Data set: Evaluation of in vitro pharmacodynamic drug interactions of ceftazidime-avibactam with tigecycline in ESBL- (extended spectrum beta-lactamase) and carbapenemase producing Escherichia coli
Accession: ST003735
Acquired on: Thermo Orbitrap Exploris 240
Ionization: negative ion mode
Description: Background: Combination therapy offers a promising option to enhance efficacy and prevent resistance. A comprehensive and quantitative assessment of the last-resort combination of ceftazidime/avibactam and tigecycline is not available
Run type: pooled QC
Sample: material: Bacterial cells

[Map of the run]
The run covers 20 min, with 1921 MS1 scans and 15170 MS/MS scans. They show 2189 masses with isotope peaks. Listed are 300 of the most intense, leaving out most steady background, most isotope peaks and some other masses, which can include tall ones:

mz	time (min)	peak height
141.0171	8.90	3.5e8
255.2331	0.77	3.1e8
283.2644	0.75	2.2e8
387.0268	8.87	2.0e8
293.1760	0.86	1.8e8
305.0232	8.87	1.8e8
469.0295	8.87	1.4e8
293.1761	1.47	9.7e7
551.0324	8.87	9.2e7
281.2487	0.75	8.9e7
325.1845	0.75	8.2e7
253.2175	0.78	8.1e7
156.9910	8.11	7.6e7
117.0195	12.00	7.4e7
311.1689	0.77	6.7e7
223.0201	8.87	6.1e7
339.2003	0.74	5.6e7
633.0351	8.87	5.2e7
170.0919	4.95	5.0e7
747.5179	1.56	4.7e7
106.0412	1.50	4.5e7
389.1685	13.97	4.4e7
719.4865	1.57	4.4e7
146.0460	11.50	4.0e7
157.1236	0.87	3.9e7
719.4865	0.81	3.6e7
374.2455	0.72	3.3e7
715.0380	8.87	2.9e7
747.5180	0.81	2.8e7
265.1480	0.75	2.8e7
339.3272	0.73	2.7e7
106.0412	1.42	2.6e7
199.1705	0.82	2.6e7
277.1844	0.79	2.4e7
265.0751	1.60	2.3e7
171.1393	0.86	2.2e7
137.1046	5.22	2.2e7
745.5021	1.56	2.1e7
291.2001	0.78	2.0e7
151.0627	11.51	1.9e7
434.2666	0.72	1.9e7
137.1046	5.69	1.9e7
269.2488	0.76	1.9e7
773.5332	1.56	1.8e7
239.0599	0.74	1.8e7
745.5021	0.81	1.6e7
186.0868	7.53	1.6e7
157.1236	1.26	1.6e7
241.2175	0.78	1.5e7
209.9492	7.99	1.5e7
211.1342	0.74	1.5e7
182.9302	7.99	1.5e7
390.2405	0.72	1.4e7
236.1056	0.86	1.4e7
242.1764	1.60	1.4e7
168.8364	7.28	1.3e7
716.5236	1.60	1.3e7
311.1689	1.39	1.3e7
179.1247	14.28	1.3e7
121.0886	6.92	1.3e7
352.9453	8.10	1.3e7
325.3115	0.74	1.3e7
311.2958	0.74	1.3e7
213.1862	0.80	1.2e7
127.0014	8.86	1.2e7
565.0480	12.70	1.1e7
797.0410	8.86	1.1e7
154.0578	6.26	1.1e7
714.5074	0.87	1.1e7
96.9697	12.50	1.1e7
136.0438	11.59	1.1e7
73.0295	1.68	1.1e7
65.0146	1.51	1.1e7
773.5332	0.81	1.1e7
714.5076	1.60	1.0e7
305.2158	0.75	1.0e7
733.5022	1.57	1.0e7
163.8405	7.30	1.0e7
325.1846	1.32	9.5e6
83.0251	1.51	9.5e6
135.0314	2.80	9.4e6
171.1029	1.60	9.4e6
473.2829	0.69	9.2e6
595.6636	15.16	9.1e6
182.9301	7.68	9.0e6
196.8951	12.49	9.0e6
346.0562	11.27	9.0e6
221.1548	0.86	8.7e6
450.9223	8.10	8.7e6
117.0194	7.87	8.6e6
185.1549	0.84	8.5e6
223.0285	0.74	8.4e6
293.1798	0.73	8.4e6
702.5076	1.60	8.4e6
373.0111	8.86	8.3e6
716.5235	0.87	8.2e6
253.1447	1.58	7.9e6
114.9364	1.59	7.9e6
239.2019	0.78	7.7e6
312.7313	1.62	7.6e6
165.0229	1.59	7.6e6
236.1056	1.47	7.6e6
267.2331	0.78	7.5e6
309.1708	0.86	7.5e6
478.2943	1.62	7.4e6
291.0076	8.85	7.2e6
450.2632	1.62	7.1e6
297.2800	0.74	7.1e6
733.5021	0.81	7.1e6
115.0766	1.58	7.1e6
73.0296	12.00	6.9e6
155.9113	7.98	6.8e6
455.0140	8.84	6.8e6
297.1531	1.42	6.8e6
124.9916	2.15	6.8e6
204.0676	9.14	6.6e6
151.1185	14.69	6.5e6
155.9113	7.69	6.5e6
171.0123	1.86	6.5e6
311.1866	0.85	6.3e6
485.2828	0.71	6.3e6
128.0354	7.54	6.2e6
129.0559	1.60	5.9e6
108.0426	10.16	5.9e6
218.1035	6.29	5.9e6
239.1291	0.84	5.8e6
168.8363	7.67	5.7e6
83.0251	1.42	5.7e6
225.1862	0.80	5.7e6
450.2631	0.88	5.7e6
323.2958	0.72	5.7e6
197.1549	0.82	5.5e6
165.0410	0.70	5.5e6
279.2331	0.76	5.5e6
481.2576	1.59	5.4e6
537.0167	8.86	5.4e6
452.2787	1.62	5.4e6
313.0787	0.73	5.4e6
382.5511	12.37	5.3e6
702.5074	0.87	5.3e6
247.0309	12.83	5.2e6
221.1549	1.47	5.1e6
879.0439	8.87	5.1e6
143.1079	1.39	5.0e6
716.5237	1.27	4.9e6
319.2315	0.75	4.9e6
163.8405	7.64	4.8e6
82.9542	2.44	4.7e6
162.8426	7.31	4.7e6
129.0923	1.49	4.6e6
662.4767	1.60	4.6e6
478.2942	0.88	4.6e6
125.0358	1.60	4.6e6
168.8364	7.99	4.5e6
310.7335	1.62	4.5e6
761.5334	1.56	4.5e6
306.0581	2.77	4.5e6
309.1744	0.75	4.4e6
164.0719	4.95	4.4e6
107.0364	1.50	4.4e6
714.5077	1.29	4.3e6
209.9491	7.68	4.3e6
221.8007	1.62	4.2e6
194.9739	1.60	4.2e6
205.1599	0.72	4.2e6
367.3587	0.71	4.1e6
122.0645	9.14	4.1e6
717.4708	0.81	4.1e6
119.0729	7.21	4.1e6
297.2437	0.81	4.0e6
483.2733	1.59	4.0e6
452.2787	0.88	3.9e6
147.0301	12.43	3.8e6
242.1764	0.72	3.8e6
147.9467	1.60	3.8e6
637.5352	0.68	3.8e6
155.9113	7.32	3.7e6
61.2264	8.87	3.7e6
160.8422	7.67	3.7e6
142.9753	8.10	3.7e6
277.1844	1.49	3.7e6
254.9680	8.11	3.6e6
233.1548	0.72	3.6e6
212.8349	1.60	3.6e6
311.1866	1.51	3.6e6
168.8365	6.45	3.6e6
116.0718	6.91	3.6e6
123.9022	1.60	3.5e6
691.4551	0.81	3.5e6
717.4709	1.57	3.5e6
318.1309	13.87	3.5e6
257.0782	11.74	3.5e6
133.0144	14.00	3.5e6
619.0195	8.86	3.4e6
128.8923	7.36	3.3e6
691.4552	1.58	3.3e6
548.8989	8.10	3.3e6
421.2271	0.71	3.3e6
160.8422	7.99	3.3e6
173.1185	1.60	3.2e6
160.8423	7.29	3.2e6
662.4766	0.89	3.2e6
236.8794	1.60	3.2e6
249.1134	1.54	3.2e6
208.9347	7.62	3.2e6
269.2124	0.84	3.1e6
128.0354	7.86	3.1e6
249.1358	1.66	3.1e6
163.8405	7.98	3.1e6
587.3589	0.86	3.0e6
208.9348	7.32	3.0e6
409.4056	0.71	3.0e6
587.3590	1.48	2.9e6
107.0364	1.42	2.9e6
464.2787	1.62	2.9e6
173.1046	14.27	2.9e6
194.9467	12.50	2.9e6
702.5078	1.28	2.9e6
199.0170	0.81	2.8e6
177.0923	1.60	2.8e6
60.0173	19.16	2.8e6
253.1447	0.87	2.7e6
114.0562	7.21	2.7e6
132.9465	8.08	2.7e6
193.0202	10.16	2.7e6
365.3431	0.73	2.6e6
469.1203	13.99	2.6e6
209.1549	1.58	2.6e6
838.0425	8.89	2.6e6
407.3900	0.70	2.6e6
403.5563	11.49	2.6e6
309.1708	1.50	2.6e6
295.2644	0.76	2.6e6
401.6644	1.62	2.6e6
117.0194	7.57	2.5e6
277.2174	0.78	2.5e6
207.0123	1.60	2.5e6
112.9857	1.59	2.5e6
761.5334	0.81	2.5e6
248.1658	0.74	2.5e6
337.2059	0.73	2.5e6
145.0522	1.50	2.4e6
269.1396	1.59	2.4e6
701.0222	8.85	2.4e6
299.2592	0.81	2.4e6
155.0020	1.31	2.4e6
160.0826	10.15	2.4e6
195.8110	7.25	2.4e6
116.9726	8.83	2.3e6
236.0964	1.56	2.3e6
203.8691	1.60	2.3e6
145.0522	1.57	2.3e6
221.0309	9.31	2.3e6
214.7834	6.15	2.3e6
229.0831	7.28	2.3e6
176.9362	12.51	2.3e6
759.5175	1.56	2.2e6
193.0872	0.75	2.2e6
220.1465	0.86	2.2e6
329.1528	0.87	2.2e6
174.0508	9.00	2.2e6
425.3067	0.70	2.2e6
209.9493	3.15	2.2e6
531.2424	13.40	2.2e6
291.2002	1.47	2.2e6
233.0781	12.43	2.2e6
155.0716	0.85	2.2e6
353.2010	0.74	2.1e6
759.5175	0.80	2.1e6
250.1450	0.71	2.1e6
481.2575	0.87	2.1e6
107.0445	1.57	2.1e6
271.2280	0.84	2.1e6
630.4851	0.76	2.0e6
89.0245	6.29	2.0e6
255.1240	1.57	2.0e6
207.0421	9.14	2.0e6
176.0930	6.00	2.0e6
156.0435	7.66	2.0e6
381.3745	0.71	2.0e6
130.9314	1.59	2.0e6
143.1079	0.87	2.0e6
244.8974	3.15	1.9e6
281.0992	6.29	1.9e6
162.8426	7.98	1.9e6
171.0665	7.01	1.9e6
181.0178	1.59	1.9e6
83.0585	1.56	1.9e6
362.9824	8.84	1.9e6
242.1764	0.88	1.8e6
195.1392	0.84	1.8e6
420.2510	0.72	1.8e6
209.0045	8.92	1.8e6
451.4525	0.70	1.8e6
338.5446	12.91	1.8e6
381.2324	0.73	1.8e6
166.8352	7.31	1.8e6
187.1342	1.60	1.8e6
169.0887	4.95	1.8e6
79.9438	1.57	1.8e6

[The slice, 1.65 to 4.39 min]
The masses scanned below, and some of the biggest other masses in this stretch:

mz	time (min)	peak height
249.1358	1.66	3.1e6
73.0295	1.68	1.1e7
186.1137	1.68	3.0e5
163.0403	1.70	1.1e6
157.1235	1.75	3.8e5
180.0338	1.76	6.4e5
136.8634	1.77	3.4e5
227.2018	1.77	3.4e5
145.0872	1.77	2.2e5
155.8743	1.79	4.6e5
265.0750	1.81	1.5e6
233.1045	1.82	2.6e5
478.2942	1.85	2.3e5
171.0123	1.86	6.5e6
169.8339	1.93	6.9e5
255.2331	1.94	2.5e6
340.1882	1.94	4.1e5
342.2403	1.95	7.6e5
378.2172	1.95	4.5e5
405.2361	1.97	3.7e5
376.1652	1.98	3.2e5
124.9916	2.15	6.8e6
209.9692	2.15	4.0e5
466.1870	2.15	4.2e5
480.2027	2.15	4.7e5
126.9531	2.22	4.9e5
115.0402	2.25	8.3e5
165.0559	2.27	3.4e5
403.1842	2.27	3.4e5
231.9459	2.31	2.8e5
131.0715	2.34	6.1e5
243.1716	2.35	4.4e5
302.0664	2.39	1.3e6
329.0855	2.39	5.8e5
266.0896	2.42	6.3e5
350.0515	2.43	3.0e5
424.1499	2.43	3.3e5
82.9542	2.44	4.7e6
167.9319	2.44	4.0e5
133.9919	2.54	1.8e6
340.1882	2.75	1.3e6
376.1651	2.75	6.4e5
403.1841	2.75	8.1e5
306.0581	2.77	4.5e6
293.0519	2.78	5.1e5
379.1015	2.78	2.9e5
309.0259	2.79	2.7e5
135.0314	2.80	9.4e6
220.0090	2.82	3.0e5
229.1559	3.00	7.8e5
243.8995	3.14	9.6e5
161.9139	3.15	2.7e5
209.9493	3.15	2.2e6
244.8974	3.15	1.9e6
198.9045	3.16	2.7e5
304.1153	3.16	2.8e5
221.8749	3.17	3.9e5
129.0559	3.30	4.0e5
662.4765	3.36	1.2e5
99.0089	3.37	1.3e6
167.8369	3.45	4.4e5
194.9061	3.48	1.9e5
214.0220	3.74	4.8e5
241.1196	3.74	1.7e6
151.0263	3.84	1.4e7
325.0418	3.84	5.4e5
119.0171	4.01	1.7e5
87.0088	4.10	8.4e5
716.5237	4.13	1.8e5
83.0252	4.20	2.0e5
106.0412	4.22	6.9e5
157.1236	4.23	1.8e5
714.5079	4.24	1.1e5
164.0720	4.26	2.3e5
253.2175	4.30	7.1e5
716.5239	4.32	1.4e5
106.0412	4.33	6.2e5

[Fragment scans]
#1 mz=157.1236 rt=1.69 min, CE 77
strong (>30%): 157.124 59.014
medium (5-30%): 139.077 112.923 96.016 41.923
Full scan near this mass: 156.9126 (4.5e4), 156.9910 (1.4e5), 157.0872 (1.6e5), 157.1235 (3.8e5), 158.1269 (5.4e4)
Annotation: Likely formula C9H18O2 ([M-H]-, ion C9H17O2-). The spectrum may be mixed.
Structure candidates for C9H18O2 [M-H]-, most likely first:
  Heptyl acetate, CCCCCCCOC(C)=O (28%)
  other (72%)

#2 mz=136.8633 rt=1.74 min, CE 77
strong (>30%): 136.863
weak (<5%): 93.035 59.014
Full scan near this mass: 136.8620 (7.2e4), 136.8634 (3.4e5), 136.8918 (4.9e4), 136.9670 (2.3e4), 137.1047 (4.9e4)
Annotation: Reads as inorganic or metal-containing ion. A better scan would help confirm this.

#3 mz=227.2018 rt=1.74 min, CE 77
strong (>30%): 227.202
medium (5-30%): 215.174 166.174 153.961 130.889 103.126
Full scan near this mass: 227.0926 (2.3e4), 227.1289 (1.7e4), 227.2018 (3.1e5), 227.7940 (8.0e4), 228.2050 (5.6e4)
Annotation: Ion formula C14H27O2-; adduct and structure open. May be an in-source fragment.

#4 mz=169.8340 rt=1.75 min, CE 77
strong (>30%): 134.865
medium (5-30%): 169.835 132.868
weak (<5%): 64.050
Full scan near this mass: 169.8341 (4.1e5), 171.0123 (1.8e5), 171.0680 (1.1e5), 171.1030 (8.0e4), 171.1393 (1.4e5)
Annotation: Reads as inorganic or metal-containing ion. A better scan would help confirm this.

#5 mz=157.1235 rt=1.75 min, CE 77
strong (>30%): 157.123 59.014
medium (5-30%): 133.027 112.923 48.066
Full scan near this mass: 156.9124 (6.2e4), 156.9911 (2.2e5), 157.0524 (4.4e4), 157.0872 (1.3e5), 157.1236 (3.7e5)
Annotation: Likely formula C9H18O2 ([M-H]-, ion C9H17O2-). The spectrum may be mixed.
Structure candidates for C9H18O2 [M-H]-, most likely first:
  Heptyl acetate, CCCCCCCOC(C)=O (28%)
  other (72%)

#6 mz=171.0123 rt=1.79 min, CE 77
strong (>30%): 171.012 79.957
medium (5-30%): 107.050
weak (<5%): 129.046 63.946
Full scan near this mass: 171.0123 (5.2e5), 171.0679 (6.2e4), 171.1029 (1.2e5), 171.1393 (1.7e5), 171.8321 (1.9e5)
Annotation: [M-H]- of C7H8O3S; a weak lead is p-Toluenesulfonic acid, Cc1ccc(S(=O)(=O)O)cc1 or something close to it.
Structure candidates for C7H8O3S [M-H]-, most likely first:
  p-Toluenesulfonic acid, Cc1ccc(S(=O)(=O)O)cc1 (48%)
  2-Methylbenzenesulfonic acid, Cc1ccccc1S(=O)(=O)O (19%)
  3-methylbenzenesulfonic acid, Cc1cccc(S(=O)(=O)O)c1 (8%)
  other (25%)

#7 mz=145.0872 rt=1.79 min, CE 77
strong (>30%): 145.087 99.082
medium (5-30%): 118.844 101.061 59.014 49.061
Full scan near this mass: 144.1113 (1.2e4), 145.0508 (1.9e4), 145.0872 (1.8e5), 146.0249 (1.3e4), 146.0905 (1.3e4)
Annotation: Assigned ions: 99.082 C6H11O-, 59.014 C2H3O2-. Ion formula C7H13O3-; adduct and structure open.

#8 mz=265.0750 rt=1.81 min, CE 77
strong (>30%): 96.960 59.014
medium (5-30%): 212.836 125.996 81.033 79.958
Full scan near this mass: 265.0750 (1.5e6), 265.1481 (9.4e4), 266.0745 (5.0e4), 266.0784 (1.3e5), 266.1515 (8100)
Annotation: Likely formula C10H18O6S ([M-H]-, ion C10H17O6S-). A better scan would help confirm this.

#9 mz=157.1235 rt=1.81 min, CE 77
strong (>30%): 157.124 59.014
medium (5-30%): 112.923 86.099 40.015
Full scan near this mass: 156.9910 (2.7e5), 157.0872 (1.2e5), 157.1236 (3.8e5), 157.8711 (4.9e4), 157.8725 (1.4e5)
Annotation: Likely formula C9H18O2 ([M-H]-, ion C9H17O2-). The spectrum may be mixed.
Structure candidates for C9H18O2 [M-H]-, most likely first:
  Heptyl acetate, CCCCCCCOC(C)=O (28%)
  other (72%)

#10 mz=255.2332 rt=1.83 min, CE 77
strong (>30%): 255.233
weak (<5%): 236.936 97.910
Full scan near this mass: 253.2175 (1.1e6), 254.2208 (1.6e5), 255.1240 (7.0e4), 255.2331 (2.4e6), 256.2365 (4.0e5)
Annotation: Ion formula C16H31O2-; adduct and structure open. A better scan would help confirm this.

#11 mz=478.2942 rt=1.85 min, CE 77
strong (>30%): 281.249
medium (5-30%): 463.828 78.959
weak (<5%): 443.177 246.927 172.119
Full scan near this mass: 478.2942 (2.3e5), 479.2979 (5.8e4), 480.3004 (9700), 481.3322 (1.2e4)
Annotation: Assigned ions: 281.249 C18H33O2-, 78.959 O3P-. Likely formula C23H46NO7P ([M-H]-, ion C23H45NO7P-). Likely class: Glycerophospholipids.

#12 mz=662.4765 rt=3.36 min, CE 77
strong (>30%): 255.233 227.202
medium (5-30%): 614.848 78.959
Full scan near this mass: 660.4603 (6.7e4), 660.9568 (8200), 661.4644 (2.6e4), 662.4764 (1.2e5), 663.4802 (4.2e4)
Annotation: Likely formula C35H70NO8P ([M-H]-, ion C35H69NO8P-). Likely class: Glycerophospholipids.

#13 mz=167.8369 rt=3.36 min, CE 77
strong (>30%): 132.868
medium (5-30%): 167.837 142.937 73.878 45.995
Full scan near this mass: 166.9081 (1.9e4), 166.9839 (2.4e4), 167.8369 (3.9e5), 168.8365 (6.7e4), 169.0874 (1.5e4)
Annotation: Reads as inorganic or metal-containing ion.

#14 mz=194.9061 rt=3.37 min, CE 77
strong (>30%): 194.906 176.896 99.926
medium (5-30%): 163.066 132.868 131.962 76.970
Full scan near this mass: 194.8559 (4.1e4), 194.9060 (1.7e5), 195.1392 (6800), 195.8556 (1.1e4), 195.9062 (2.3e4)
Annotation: Reads as inorganic or metal-containing ion. A better scan would help confirm this.

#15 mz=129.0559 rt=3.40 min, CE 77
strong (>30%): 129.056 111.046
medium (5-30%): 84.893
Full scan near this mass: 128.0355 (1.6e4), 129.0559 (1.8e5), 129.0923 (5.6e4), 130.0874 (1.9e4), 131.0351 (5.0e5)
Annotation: Ion formula C6H9O3-; adduct and structure open. A better scan would help confirm this.
Structure candidates for C6H10O3 [M-H]-, most likely first:
  1-hydroxy-2,2-dimethylcyclopropane-1-carboxylic acid, CC1(C)CC1(O)C(=O)O (9%)
  2,3-dihydroxy-3-methylcyclopentan-1-one, CC1(O)CCC(=O)C1O (3%)
  other (88%)

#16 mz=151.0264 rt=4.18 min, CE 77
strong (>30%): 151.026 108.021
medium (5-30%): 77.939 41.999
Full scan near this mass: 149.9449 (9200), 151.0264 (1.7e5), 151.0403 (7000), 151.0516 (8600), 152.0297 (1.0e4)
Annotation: Assigned ions: 108.021 C4H2N3O-, 41.999 CNO-. Ion formula C5H3N4O2-; adduct and structure open.

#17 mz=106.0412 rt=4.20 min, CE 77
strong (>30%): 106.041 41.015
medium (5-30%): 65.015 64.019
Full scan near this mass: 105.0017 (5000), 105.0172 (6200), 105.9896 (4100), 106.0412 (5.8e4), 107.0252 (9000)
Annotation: Peaks explained: 65.015 C3HN2-, 64.019 C4H2N-. Likely formula C5H5N3 ([M-H]-, ion C5H4N3-).
Structure candidates for C5H5N3 [M-H]-, most likely first:
  5-ethynyl-1H-imidazol-2-amine, C#Cc1cnc(N)[nH]1 (11%)
  CC(CC#N)=NC#N (in silico) (4%)
  other (85%)

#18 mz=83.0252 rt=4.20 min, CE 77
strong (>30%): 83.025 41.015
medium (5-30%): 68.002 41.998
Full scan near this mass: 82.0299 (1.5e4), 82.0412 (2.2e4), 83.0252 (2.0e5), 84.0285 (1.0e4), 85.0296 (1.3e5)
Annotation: Likely formula C3H4N2O ([M-H]-, ion C3H3N2O-).
Structure candidates for C3H4N2O [M-H]-, most likely first:
  N-cyanoacetamide, CC(=O)NC#N (30%)
  other (70%)

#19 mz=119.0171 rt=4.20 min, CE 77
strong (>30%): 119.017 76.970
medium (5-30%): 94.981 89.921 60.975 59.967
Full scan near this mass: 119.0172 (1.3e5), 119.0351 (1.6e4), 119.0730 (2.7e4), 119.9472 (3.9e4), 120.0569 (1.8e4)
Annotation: Assigned product ions: 76.970 CHO2S-, 60.975 CHOS-. Tentative composition C4H7O2S-. Likely class: Sulfonyls.

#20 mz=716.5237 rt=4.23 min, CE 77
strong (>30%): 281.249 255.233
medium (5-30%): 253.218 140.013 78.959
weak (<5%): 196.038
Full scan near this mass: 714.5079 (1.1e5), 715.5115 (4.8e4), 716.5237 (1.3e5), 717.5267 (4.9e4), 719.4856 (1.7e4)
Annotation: Peaks explained: 281.249 C18H33O2-, 255.233 C16H31O2-. Level 3: PE 16:0_18:1 | C39H76NO8P | [M-H]-.

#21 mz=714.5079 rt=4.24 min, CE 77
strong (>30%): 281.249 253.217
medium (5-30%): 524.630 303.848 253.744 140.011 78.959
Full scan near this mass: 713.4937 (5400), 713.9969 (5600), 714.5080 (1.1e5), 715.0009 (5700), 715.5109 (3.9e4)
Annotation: Fragment formulas: 281.249 C18H33O2-, 253.217 C16H29O2-, 140.011 C2H7NO4P-, 78.959 O3P-. The fragments point to phosphatidylethanolamine: PE 16:1_18:1, C39H74NO8P, [M-H]-.

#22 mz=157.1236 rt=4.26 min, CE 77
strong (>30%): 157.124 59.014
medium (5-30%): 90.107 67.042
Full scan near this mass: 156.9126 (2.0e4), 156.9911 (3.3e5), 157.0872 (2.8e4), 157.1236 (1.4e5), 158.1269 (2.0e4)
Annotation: Likely formula C9H18O2 ([M-H]-, ion C9H17O2-).
Structure candidates for C9H18O2 [M-H]-, most likely first:
  Heptyl acetate, CCCCCCCOC(C)=O (31%)
  other (69%)

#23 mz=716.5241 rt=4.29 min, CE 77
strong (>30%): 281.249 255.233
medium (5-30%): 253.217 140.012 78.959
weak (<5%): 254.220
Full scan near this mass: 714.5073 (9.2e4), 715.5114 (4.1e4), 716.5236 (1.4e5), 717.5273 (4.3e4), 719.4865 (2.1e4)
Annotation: The fragments point to phosphatidylethanolamine: PE 16:0_18:1, C39H76NO8P, [M-H]-.

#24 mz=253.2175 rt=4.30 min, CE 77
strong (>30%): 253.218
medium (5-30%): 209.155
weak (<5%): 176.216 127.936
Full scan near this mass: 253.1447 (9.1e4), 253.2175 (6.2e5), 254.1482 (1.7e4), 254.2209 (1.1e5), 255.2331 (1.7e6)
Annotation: Ion formula C16H29O2-; adduct and structure open. May be an in-source fragment.

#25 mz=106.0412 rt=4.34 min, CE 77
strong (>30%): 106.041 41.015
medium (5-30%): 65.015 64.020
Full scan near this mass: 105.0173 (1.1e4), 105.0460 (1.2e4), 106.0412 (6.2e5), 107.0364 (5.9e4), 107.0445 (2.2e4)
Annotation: Likely formula C5H5N3 ([M-H]-, ion C5H4N3-).
Structure candidates for C5H5N3 [M-H]-, most likely first:
  5-ethynyl-1H-imidazol-2-amine, C#Cc1cnc(N)[nH]1 (11%)
  CC(CC#N)=NC#N (in silico) (4%)
  other (85%)

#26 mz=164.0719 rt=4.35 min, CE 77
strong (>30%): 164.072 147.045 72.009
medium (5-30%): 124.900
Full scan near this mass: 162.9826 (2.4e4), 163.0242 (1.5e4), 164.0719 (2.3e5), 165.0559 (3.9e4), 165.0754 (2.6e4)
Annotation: Assigned ions: 147.045 C9H7O2-, 72.009 C2H2NO2-. Likely formula C9H11NO2 ([M-H]-, ion C9H10NO2-).
Structure candidates for C9H11NO2 [M-H]-, most likely first:
  Phenylalanine, NC(Cc1ccccc1)C(=O)O (10%)
  other (90%)

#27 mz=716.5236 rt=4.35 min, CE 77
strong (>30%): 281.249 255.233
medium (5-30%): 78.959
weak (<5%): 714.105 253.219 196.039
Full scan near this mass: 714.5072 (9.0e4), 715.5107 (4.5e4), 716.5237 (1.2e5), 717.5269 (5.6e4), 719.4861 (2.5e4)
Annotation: Assigned product ions: 281.249 C18H33O2-, 255.233 C16H31O2-, 78.959 O3P-. [M-H]- of PE 16:0_18:1, C39H76NO8P (rule-based lipid annotation).

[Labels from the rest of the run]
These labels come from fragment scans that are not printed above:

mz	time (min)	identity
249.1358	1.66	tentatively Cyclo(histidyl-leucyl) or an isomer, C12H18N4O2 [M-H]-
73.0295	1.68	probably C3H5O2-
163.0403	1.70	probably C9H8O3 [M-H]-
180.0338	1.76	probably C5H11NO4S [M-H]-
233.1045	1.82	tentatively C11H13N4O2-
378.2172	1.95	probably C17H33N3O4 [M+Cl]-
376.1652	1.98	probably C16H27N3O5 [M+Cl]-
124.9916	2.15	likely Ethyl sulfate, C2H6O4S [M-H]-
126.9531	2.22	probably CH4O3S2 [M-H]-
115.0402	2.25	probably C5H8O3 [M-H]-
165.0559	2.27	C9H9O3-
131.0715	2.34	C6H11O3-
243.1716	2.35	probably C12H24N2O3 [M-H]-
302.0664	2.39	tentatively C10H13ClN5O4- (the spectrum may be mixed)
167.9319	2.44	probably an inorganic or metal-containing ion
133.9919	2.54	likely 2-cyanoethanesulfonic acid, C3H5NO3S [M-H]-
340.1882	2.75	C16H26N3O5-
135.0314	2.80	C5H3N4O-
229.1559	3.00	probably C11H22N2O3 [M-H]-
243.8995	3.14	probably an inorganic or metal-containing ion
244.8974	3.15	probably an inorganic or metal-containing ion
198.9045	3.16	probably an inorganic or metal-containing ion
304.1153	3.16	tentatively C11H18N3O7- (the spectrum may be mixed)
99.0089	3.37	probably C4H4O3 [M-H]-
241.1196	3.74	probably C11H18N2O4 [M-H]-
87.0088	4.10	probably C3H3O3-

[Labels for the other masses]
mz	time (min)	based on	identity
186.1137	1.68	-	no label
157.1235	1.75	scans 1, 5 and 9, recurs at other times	probably C9H18O2 [M-H]- (the spectrum may be mixed) (perhaps background, or a peak's tail)
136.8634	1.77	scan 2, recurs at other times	probably an inorganic or metal-containing ion (perhaps background, or a peak's tail)
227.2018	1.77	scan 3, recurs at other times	probably C14H27O2- (perhaps background, or a peak's tail)
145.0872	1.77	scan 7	C7H13O3-
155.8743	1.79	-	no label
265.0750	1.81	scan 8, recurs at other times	probably C10H18O6S [M-H]- (perhaps background, or a peak's tail)
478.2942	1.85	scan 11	probably C23H46NO7P [M-H]-
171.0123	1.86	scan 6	tentatively p-Toluenesulfonic acid or an isomer, C7H8O3S [M-H]-, usually a lab contaminant
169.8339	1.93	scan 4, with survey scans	probably an isotope peak of 167.8369
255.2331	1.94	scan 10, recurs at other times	probably C16H31O2- (perhaps background, or a peak's tail)
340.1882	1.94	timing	probably [M-H]- of the molecule that gives 376.1652 (C16H27N3O5)
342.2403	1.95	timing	probably [M-H]- of the molecule that gives 378.2172 (C17H33N3O4)
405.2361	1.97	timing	probably [M+NO3]- of the molecule that gives 378.2172 (C17H33N3O4)
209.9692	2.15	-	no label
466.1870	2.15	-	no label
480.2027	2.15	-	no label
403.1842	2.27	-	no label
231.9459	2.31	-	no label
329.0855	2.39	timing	probably [M+NO3]- of the molecule that gives 302.0664 (tentatively C10H13N5O4)
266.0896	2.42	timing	probably [M-H]- of the molecule that gives 302.0664 (tentatively C10H13N5O4)
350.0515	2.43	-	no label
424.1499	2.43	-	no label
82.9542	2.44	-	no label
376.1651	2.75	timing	probably [M+Cl]- of the molecule that gives 340.1882 (C16H27N3O5)
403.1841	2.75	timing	probably [M+NO3]- of the molecule that gives 340.1882 (C16H27N3O5)
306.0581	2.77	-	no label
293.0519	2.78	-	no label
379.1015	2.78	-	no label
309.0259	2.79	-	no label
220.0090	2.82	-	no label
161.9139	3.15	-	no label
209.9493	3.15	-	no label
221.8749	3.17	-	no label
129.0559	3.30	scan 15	probably C6H9O3-
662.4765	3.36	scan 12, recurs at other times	probably C35H70NO8P [M-H]- (perhaps background, or a peak's tail)
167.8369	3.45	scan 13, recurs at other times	probably an inorganic or metal-containing ion (perhaps background, or a peak's tail)
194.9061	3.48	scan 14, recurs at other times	probably an inorganic or metal-containing ion (perhaps background, or a peak's tail)
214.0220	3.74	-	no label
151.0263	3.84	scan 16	C5H3N4O2-
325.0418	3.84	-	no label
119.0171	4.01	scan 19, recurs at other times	tentatively C4H7O2S- (perhaps background, or a peak's tail)
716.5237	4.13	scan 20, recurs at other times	PE 16:0_18:1, C39H76NO8P [M-H]- (perhaps background, or a peak's tail)
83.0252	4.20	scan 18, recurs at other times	probably C3H4N2O [M-H]- (perhaps background, or a peak's tail)
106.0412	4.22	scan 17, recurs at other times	probably C5H5N3 [M-H]- (perhaps background, or a peak's tail)
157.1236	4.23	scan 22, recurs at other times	probably C9H18O2 [M-H]- (perhaps background, or a peak's tail)
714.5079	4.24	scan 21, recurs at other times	PE 16:1_18:1, C39H74NO8P [M-H]- (perhaps background, or a peak's tail)
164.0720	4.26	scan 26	probably C9H11NO2 [M-H]-
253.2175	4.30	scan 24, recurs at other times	C16H29O2- (perhaps background, or a peak's tail)
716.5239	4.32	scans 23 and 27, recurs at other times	PE 16:0_18:1, C39H76NO8P [M-H]- (perhaps background, or a peak's tail)
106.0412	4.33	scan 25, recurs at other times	probably C5H5N3 [M-H]- (perhaps background, or a peak's tail)

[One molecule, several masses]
- At 1.95 min, 3 masses probably come from one molecule, C17H33N3O4: 378.2172 [M+Cl]-, 342.2403 [M-H]- and 405.2361 [M+NO3]-.
- At 1.98 min, 2 masses probably come from one molecule, C16H27N3O5: 376.1652 [M+Cl]- and 340.1882 [M-H]-.
- At 2.39 min, 3 masses probably come from one molecule, C10H13N5O4: 302.0664 [M+Cl]-, 266.0896 [M-H]- and 329.0855 [M+NO3]-.
- At 2.75 min, 3 masses probably come from one molecule, C16H27N3O5: 340.1882 [M-H]-, 376.1651 [M+Cl]- and 403.1841 [M+NO3]-.